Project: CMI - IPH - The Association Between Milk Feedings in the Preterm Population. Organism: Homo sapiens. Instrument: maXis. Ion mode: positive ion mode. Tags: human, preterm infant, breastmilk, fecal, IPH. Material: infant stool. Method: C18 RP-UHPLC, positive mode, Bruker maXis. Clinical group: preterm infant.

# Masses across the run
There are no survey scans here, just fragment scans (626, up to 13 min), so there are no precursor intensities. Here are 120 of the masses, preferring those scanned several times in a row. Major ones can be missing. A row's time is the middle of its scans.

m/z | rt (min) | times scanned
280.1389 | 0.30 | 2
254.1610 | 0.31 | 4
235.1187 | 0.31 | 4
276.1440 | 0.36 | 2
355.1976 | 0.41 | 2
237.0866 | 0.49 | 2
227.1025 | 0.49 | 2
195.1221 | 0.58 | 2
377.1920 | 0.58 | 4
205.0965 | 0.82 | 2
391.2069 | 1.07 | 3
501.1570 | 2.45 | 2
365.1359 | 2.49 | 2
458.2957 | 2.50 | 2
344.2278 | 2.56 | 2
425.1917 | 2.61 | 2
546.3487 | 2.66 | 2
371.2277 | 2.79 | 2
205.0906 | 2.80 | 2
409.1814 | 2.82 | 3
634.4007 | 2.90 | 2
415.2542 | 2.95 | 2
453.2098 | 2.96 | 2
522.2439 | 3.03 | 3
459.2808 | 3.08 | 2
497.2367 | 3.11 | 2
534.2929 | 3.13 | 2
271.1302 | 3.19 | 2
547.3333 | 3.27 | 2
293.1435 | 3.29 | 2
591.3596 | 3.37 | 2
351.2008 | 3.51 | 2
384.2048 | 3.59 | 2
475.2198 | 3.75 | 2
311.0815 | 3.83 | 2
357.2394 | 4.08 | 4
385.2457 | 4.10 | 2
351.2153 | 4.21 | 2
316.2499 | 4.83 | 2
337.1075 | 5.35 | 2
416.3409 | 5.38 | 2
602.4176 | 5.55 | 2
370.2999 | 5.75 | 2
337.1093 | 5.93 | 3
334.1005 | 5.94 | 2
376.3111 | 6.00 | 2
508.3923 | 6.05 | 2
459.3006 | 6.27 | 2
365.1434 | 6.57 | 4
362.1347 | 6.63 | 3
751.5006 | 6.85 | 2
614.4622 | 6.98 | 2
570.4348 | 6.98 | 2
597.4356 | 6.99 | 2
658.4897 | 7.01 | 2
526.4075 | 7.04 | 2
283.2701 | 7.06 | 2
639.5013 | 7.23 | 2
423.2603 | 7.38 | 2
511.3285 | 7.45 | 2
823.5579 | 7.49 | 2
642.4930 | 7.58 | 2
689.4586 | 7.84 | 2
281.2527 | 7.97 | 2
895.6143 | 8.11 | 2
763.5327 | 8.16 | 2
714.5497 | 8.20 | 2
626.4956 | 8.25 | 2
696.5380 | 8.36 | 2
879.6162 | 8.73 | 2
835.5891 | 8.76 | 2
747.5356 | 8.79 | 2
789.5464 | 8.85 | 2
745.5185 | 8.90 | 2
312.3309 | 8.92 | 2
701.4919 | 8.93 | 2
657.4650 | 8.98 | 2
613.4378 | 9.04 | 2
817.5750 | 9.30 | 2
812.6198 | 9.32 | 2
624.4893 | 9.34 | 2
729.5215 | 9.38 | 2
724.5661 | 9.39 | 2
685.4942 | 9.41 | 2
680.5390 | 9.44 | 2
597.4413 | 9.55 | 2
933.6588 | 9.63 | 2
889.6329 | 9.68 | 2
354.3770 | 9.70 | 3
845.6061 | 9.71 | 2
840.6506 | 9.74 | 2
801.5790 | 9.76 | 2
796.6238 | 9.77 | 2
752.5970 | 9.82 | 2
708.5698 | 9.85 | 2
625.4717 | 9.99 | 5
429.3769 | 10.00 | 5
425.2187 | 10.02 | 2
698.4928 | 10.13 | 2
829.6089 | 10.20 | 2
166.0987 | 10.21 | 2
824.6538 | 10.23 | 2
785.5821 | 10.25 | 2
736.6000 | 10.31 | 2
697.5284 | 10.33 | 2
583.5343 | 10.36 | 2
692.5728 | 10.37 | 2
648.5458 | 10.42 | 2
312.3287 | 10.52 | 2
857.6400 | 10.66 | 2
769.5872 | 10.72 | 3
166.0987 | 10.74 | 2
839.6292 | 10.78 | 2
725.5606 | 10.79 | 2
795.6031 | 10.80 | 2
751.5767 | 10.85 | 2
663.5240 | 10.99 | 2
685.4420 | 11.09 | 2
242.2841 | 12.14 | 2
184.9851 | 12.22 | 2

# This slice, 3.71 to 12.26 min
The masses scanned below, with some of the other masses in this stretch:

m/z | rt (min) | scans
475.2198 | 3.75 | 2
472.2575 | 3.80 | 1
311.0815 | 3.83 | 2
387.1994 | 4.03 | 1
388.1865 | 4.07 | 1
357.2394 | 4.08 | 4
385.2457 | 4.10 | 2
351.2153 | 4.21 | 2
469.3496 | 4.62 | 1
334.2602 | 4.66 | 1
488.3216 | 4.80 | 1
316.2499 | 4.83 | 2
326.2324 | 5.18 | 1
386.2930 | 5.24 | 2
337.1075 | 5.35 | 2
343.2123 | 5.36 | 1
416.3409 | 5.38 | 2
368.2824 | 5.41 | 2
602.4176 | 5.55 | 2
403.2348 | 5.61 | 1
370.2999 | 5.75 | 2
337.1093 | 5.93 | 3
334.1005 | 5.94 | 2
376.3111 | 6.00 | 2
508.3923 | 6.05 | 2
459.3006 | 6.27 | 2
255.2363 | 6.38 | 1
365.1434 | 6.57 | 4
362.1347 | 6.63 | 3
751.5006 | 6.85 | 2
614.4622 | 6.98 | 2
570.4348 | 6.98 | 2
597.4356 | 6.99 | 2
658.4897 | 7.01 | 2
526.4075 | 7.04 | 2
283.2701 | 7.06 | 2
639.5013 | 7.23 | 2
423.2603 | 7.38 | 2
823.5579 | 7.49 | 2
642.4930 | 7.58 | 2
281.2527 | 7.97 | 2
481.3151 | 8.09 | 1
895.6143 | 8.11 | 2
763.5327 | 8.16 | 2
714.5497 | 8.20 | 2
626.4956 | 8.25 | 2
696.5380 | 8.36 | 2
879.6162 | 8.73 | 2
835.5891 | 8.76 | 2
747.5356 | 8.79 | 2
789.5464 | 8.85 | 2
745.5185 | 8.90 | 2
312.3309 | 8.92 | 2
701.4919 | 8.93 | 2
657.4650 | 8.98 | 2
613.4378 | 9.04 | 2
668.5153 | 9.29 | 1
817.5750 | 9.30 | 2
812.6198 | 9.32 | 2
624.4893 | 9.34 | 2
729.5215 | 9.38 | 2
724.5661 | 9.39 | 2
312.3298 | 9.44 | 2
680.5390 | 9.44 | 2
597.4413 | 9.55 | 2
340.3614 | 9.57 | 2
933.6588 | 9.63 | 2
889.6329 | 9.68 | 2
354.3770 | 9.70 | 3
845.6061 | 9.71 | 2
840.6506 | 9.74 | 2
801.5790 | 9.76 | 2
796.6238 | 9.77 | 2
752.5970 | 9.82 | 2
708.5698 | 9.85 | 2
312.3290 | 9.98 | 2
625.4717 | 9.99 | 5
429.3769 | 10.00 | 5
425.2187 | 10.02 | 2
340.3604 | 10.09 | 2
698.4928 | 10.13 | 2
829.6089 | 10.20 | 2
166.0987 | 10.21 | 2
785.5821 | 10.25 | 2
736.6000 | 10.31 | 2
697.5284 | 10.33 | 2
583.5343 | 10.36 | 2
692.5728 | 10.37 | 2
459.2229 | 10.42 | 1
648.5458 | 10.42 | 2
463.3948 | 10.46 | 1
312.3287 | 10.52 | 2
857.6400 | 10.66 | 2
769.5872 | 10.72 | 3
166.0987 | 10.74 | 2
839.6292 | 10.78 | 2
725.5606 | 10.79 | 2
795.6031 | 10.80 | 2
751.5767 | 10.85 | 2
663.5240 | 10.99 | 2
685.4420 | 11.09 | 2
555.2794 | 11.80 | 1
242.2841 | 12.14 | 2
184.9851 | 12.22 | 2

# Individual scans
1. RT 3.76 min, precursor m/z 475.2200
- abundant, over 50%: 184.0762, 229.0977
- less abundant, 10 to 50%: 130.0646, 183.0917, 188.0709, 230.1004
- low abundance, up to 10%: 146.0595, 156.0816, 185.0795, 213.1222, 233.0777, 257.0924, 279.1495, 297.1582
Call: Low-mass fragments fit 156.0816 C11H10N+, 130.0646 C9H8N+.

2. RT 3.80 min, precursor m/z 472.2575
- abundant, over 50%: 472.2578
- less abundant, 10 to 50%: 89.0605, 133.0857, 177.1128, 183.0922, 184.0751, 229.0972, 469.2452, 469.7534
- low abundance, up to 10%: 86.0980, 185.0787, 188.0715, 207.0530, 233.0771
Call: Low-mass fragments fit 89.0605 C4H9O2+.

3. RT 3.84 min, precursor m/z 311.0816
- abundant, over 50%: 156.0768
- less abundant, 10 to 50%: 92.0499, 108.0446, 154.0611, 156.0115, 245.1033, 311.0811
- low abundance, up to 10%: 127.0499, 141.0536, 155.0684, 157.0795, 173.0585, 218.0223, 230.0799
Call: [M+H]+ of C12H14N4O4S, probably Sulfadimethoxine, COc1cc(NS(=O)(=O)c2ccc(N)cc2)nc(OC)n1. Likely class: Benzene and substituted derivatives.
Peak assignments: 311.0811 = C12H15N4O4S+ precursor; 245.1033 = C12H13N4O2+; 218.0223 = C6H8N3O4S+ (*S(=O)(=O)Nc1cc(OC)nc(OC)n1); 156.0768 = C6H10N3O2+ (*Nc1cc(OC)nc(OC)n1); 156.0115 = C6H6NO2S+ (*S(=O)(=O)c1ccc(N)cc1); 154.0611 = C6H8N3O2+ (*Nc1cc(OC)nc(OC)n1); 141.0536 = C7H9O3+; 108.0446 = C6H6NO+; 92.0499 = C6H6N+ (*c1ccc(N)cc1)
Ranked candidates for C12H14N4O4S [M+H]+: 0.79 Sulfadimethoxine, COc1cc(NS(=O)(=O)c2ccc(N)cc2)nc(OC)n1; 0.09 sulphamoprine, COc1cc(OC)nc(NS(=O)(=O)c2ccc(N)cc2)n1; 0.05 Sulfadoxine, COc1ncnc(NS(=O)(=O)c2ccc(N)cc2)c1OC; 0.07 not listed

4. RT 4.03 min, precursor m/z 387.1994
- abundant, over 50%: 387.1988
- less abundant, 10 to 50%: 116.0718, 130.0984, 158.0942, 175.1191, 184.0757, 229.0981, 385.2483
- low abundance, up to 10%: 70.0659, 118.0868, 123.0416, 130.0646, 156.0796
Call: Low-mass fragments fit 130.0646 C9H8N+, 118.0868 C5H12NO2+, 70.0659 C4H8N+.

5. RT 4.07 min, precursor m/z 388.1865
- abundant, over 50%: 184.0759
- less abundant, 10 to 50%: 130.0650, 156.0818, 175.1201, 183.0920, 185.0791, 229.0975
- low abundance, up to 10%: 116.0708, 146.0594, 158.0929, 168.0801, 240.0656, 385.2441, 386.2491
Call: Low-mass fragments fit 130.0650 C9H8N+, 116.0708 C5H10NO2+.

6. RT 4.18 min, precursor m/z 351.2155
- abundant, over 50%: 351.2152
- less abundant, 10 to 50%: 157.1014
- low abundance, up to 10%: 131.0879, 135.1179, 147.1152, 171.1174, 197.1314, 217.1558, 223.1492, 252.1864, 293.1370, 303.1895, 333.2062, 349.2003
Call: Ion formula probably C20H31O5+.
Peak assignments: 351.2152 = C20H31O5+ precursor; 333.2062 = C20H29O4+; 293.1370 = C16H21O5+; 252.1864 = C19H24+•; 223.1492 = C17H19+; 171.1174 = C13H15+; 157.1014 = C12H13+

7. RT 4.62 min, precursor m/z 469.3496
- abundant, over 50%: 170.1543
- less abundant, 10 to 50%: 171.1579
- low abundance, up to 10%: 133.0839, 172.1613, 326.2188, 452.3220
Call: Low-mass fragments fit 170.1543 C10H20NO+.

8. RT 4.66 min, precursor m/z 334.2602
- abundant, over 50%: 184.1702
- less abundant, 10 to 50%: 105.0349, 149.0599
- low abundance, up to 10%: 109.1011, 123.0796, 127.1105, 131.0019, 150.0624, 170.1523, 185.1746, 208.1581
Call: Ion formula probably C17H36NO5+. Another ion of the same compound would help confirm this.
Peak assignments: 184.1702 = C11H22NO+; 149.0599 = C9H9O2+

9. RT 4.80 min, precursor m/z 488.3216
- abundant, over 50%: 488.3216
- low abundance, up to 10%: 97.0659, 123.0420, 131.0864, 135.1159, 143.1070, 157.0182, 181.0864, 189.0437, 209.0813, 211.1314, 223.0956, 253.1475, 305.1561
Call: Low-mass fragments fit 143.1070 C8H15O2+, 131.0864 C10H11+.

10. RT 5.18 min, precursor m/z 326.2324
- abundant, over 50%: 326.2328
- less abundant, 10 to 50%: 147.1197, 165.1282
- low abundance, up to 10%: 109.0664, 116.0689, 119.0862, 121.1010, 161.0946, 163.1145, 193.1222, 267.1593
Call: Ion formula probably C18H32NO4+.
Peak assignments: 326.2328 = C18H32NO4+ precursor; 267.1593 = C15H23O4+; 193.1222 = C12H17O2+; 165.1282 = C11H17O+; 121.1010 = C9H13+; 119.0862 = C9H11+

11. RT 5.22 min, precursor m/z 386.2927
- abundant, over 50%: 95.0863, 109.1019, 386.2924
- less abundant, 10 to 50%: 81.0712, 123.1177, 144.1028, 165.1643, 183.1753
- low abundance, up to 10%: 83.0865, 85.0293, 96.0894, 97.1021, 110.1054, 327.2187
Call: C21H40NO5+; most likely C21H39NO5 as [M+H]+. No structure assigned.
Peak assignments: 386.2924 = C21H40NO5+ precursor; 183.1753 = C12H23O+; 165.1643 = C12H21+; 144.1028 = C7H14NO2+; 123.1177 = C9H15+; 109.1019 = C8H13+; 97.1021 = C7H13+; 95.0863 = C7H11+; 85.0293 = C4H5O2+; 83.0865 = C6H11+

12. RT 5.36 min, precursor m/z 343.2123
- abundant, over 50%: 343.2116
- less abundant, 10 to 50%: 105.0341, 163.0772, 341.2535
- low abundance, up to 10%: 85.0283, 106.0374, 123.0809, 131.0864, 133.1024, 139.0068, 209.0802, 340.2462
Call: Low-mass fragments fit 131.0864 C10H11+, 123.0809 C8H11O+, 85.0283 C4H5O2+.

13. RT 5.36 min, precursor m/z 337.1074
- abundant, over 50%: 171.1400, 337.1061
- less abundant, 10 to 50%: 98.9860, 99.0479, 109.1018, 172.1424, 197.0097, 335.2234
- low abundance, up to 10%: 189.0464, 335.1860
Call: Ion formula probably C18H18NaO5+. Another ion of the same compound would help confirm this. Some main peaks are unassigned, so the spectrum may be mixed.

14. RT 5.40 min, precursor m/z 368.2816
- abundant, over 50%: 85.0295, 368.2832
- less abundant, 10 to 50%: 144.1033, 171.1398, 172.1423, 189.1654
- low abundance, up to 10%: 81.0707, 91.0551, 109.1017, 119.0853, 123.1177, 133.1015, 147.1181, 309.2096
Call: Low-mass fragments fit 133.1015 C10H13+, 123.1177 C9H15+, 109.1017 C8H13+, 91.0551 C7H7+, 81.0707 C6H9+.

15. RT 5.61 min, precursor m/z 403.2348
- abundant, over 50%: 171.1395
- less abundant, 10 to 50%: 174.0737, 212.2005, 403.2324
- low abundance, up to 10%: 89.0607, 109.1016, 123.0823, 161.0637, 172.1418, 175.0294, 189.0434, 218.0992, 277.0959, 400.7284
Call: Low-mass fragments fit 109.1016 C8H13+, 89.0607 C4H9O2+.

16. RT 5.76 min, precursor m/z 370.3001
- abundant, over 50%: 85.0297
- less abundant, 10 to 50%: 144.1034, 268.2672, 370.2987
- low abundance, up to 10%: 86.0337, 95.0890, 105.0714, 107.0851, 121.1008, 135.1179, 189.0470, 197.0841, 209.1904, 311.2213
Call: Low-mass fragments fit 121.1008 C9H13+, 107.0851 C8H11+.

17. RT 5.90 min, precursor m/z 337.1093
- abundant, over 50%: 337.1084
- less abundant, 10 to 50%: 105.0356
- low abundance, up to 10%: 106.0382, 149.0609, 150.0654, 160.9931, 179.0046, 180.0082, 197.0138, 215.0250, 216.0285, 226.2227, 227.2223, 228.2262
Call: Unassigned.

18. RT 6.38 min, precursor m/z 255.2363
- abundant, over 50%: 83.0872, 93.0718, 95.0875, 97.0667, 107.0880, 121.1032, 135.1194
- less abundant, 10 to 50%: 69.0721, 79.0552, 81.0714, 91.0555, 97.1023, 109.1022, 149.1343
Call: Unknown.

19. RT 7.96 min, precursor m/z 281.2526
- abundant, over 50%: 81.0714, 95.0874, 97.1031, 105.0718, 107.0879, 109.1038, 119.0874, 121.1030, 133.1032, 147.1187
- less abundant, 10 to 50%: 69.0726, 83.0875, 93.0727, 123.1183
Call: Not annotated.

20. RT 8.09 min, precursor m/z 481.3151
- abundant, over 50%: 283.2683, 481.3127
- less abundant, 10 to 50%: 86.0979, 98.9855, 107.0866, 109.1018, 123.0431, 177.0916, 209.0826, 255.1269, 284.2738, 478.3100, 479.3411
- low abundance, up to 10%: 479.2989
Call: Low-mass fragments fit 109.1018 C8H13+.

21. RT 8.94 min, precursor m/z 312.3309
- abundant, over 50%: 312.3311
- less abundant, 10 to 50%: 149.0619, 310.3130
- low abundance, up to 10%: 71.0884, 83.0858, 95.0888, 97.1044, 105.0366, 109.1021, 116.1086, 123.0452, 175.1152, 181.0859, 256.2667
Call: Losses from the precursor: C4H8 to 256.2667. Low-mass fragments fit 109.1021 C8H13+, 83.0858 C6H11+.

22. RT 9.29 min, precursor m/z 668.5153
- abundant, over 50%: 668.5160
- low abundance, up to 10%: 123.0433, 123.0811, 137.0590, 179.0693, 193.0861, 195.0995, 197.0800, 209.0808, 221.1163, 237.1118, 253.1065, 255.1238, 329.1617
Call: Low-mass fragments fit 123.0811 C8H11O+.

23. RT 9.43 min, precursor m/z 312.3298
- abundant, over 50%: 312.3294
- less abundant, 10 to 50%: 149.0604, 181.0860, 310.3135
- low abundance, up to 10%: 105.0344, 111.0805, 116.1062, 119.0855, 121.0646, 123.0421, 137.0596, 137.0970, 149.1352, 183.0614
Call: Unknown.

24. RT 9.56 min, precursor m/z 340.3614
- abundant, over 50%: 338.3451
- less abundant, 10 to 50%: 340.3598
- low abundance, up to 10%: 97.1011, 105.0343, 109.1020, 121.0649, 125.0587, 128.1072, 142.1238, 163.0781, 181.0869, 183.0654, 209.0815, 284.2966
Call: Low-mass fragments fit 109.1020 C8H13+, 97.1011 C7H13+.

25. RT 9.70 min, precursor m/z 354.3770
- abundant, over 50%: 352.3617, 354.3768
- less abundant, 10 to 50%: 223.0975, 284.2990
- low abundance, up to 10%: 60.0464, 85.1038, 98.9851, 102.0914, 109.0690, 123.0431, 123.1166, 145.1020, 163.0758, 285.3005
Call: Low-mass fragments fit 145.1020 C11H13+, 123.1166 C9H15+.

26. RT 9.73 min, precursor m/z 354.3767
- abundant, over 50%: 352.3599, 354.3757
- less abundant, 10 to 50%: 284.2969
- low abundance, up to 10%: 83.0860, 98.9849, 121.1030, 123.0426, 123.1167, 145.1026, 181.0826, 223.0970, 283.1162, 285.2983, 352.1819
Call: Low-mass fragments fit 123.1167 C9H15+, 83.0860 C6H11+.

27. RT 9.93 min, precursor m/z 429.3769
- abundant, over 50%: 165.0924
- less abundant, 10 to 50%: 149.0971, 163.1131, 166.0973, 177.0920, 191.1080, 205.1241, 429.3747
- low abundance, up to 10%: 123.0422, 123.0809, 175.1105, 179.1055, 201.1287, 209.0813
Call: Low-mass fragments fit 123.0809 C8H11O+.

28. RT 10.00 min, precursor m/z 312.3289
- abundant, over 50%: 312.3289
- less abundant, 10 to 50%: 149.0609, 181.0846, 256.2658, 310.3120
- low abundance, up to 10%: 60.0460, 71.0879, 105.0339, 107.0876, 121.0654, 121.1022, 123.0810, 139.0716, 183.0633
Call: Losses from the precursor: C4H8 to 256.2658.

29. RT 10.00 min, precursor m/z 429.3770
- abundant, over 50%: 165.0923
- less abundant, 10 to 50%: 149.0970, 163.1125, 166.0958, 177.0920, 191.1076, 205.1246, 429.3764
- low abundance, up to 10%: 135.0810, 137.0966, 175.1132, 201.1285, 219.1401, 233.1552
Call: Low-mass fragments fit 163.1125 C11H15O+, 149.0970 C10H13O+, 137.0966 C9H13O+.

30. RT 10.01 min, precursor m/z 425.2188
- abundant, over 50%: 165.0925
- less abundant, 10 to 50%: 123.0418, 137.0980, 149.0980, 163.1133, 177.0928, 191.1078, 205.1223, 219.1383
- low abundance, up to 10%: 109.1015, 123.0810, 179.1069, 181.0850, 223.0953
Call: Low-mass fragments fit 123.0810 C8H11O+, 109.1015 C8H13+.

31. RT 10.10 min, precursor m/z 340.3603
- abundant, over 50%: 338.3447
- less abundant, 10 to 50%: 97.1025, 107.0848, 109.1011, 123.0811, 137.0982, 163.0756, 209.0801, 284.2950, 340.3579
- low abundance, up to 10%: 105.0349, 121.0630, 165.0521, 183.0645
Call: Low-mass fragments fit 123.0811 C8H11O+, 109.1011 C8H13+, 107.0848 C8H11+.

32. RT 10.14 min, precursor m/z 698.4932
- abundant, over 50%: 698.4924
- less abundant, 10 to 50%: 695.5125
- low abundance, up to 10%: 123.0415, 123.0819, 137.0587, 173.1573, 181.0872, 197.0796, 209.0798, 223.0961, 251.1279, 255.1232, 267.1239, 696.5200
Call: Not annotated.

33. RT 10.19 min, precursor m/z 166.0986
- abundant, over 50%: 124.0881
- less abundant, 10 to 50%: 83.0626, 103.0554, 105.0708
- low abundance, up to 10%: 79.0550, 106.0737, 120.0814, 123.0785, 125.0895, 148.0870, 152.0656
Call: Ion formula probably C8H12N3O+.

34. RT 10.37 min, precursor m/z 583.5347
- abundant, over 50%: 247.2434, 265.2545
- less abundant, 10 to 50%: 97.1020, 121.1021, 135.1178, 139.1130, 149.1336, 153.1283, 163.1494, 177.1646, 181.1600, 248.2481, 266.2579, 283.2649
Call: Low-mass fragments fit 153.1283 C10H17O+, 135.1178 C10H15+, 121.1021 C9H13+, 97.1020 C7H13+.

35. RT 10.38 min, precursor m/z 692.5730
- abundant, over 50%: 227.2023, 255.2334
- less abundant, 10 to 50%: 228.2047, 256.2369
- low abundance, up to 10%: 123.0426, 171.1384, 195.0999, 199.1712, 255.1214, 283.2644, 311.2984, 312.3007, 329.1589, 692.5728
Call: C38H78NO9+; most likely C38H74O9 as [M+NH4]+. No structure assigned.

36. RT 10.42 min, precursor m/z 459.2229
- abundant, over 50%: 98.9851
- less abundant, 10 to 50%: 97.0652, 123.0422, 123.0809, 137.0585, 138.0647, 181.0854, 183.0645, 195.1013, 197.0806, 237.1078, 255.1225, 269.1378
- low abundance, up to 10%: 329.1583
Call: Low-mass fragments fit 123.0809 C8H11O+, 97.0652 C6H9O+.

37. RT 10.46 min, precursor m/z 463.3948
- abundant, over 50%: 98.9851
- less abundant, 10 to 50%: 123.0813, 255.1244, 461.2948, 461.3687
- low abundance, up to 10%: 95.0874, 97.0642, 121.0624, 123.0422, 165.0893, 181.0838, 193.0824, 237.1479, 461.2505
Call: Low-mass fragments fit 123.0813 C8H11O+.

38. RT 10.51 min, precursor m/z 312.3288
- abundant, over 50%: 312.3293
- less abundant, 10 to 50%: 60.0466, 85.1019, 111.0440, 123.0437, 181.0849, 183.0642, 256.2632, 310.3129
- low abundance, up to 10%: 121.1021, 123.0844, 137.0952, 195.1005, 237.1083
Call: Low-mass fragments fit 85.1019 C6H13+.

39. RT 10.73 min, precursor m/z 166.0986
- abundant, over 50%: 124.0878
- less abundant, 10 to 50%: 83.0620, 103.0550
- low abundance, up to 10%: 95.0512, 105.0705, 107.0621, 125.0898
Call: Ion formula probably C8H12N3O+.

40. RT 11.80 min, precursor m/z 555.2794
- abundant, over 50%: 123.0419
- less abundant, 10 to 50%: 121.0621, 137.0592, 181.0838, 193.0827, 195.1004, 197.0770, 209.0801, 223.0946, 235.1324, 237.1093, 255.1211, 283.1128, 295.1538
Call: Formula candidates: C26H44NaO11+, score 0.09.

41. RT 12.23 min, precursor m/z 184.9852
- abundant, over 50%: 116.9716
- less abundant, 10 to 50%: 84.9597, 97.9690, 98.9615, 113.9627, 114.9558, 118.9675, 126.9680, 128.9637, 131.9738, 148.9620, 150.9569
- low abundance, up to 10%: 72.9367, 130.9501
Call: Likely inorganic or metal-containing ion.

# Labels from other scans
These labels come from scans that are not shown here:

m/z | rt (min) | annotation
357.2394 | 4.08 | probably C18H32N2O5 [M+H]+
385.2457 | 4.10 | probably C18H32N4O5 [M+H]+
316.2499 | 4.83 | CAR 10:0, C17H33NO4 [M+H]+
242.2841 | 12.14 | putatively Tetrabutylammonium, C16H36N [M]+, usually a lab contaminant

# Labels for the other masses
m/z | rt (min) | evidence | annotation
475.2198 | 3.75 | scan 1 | no label
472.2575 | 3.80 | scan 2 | no label
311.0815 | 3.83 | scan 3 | likely Sulfadimethoxine, C12H14N4O4S [M+H]+, often an added standard
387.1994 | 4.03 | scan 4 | no label
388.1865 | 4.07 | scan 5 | no label
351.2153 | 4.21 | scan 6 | tentatively C20H31O5+
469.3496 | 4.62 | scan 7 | no label
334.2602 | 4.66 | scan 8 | tentatively C17H36NO5+
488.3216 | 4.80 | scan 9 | no label
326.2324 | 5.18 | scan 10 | tentatively C18H32NO4+
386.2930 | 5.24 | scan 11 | probably C21H39NO5 [M+H]+
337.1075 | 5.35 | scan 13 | tentatively C18H18NaO5+ (the spectrum may be mixed)
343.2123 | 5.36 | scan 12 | no label
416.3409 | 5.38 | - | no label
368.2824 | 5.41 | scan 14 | no label
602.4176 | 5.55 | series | likely an ethoxylated polymer, one of a series with steps of C2H4O
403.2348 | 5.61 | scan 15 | no label
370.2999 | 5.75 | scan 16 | no label
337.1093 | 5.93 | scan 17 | no label
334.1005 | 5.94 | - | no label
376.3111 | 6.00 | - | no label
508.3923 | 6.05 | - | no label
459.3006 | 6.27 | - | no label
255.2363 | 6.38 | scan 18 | no label
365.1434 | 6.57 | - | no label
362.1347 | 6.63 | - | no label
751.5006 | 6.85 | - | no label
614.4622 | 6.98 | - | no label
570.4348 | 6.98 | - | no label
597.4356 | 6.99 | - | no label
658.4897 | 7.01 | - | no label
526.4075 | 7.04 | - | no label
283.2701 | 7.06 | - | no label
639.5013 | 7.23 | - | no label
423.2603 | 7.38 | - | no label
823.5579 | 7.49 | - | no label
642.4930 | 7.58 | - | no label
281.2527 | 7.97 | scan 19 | no label
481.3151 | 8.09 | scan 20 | no label
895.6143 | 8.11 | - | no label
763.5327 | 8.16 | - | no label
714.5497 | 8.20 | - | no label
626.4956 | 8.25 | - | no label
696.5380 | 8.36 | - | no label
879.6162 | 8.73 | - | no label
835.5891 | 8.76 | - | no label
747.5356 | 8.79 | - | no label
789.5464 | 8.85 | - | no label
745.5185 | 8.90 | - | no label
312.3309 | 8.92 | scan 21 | no label
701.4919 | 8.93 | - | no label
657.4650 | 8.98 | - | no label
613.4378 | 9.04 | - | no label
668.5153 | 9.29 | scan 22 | no label
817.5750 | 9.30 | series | likely an ethoxylated polymer, one of a series with steps of C2H4O
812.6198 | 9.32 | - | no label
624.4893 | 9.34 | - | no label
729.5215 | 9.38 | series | likely an ethoxylated polymer, one of a series with steps of C2H4O
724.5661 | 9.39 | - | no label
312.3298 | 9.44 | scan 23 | no label
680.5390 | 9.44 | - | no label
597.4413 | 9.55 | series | likely an ethoxylated polymer, one of a series with steps of C2H4O
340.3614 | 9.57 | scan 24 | no label
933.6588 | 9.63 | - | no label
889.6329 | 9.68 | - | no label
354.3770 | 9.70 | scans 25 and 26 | no label
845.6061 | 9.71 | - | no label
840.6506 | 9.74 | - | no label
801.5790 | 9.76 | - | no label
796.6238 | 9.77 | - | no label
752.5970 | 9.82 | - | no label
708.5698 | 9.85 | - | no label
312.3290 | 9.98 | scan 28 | no label
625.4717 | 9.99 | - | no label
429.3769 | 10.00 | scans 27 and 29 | no label
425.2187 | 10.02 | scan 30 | no label
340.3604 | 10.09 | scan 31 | no label
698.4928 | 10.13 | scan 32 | no label
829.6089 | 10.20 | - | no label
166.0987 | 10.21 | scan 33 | tentatively C8H12N3O+
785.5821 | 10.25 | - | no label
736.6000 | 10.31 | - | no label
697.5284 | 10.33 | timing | probably [M+Na]+ of the molecule that gives 692.5728 (C38H74O9)
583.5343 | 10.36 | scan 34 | no label
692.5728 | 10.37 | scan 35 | probably C38H74O9 [M+NH4]+
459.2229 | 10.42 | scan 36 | no label
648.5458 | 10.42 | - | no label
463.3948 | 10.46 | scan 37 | no label
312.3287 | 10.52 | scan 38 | no label
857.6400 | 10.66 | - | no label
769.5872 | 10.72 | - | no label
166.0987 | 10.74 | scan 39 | tentatively C8H12N3O+
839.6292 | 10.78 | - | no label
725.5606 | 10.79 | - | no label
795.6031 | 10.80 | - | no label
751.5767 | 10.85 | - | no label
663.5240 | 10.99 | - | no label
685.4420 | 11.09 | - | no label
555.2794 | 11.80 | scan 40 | no label
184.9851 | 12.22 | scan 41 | probably an inorganic or metal-containing ion

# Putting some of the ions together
- At 10.37 min, 2 masses probably come from one molecule, C38H74O9: 692.5728 [M+NH4]+ and 697.5284 [M+Na]+.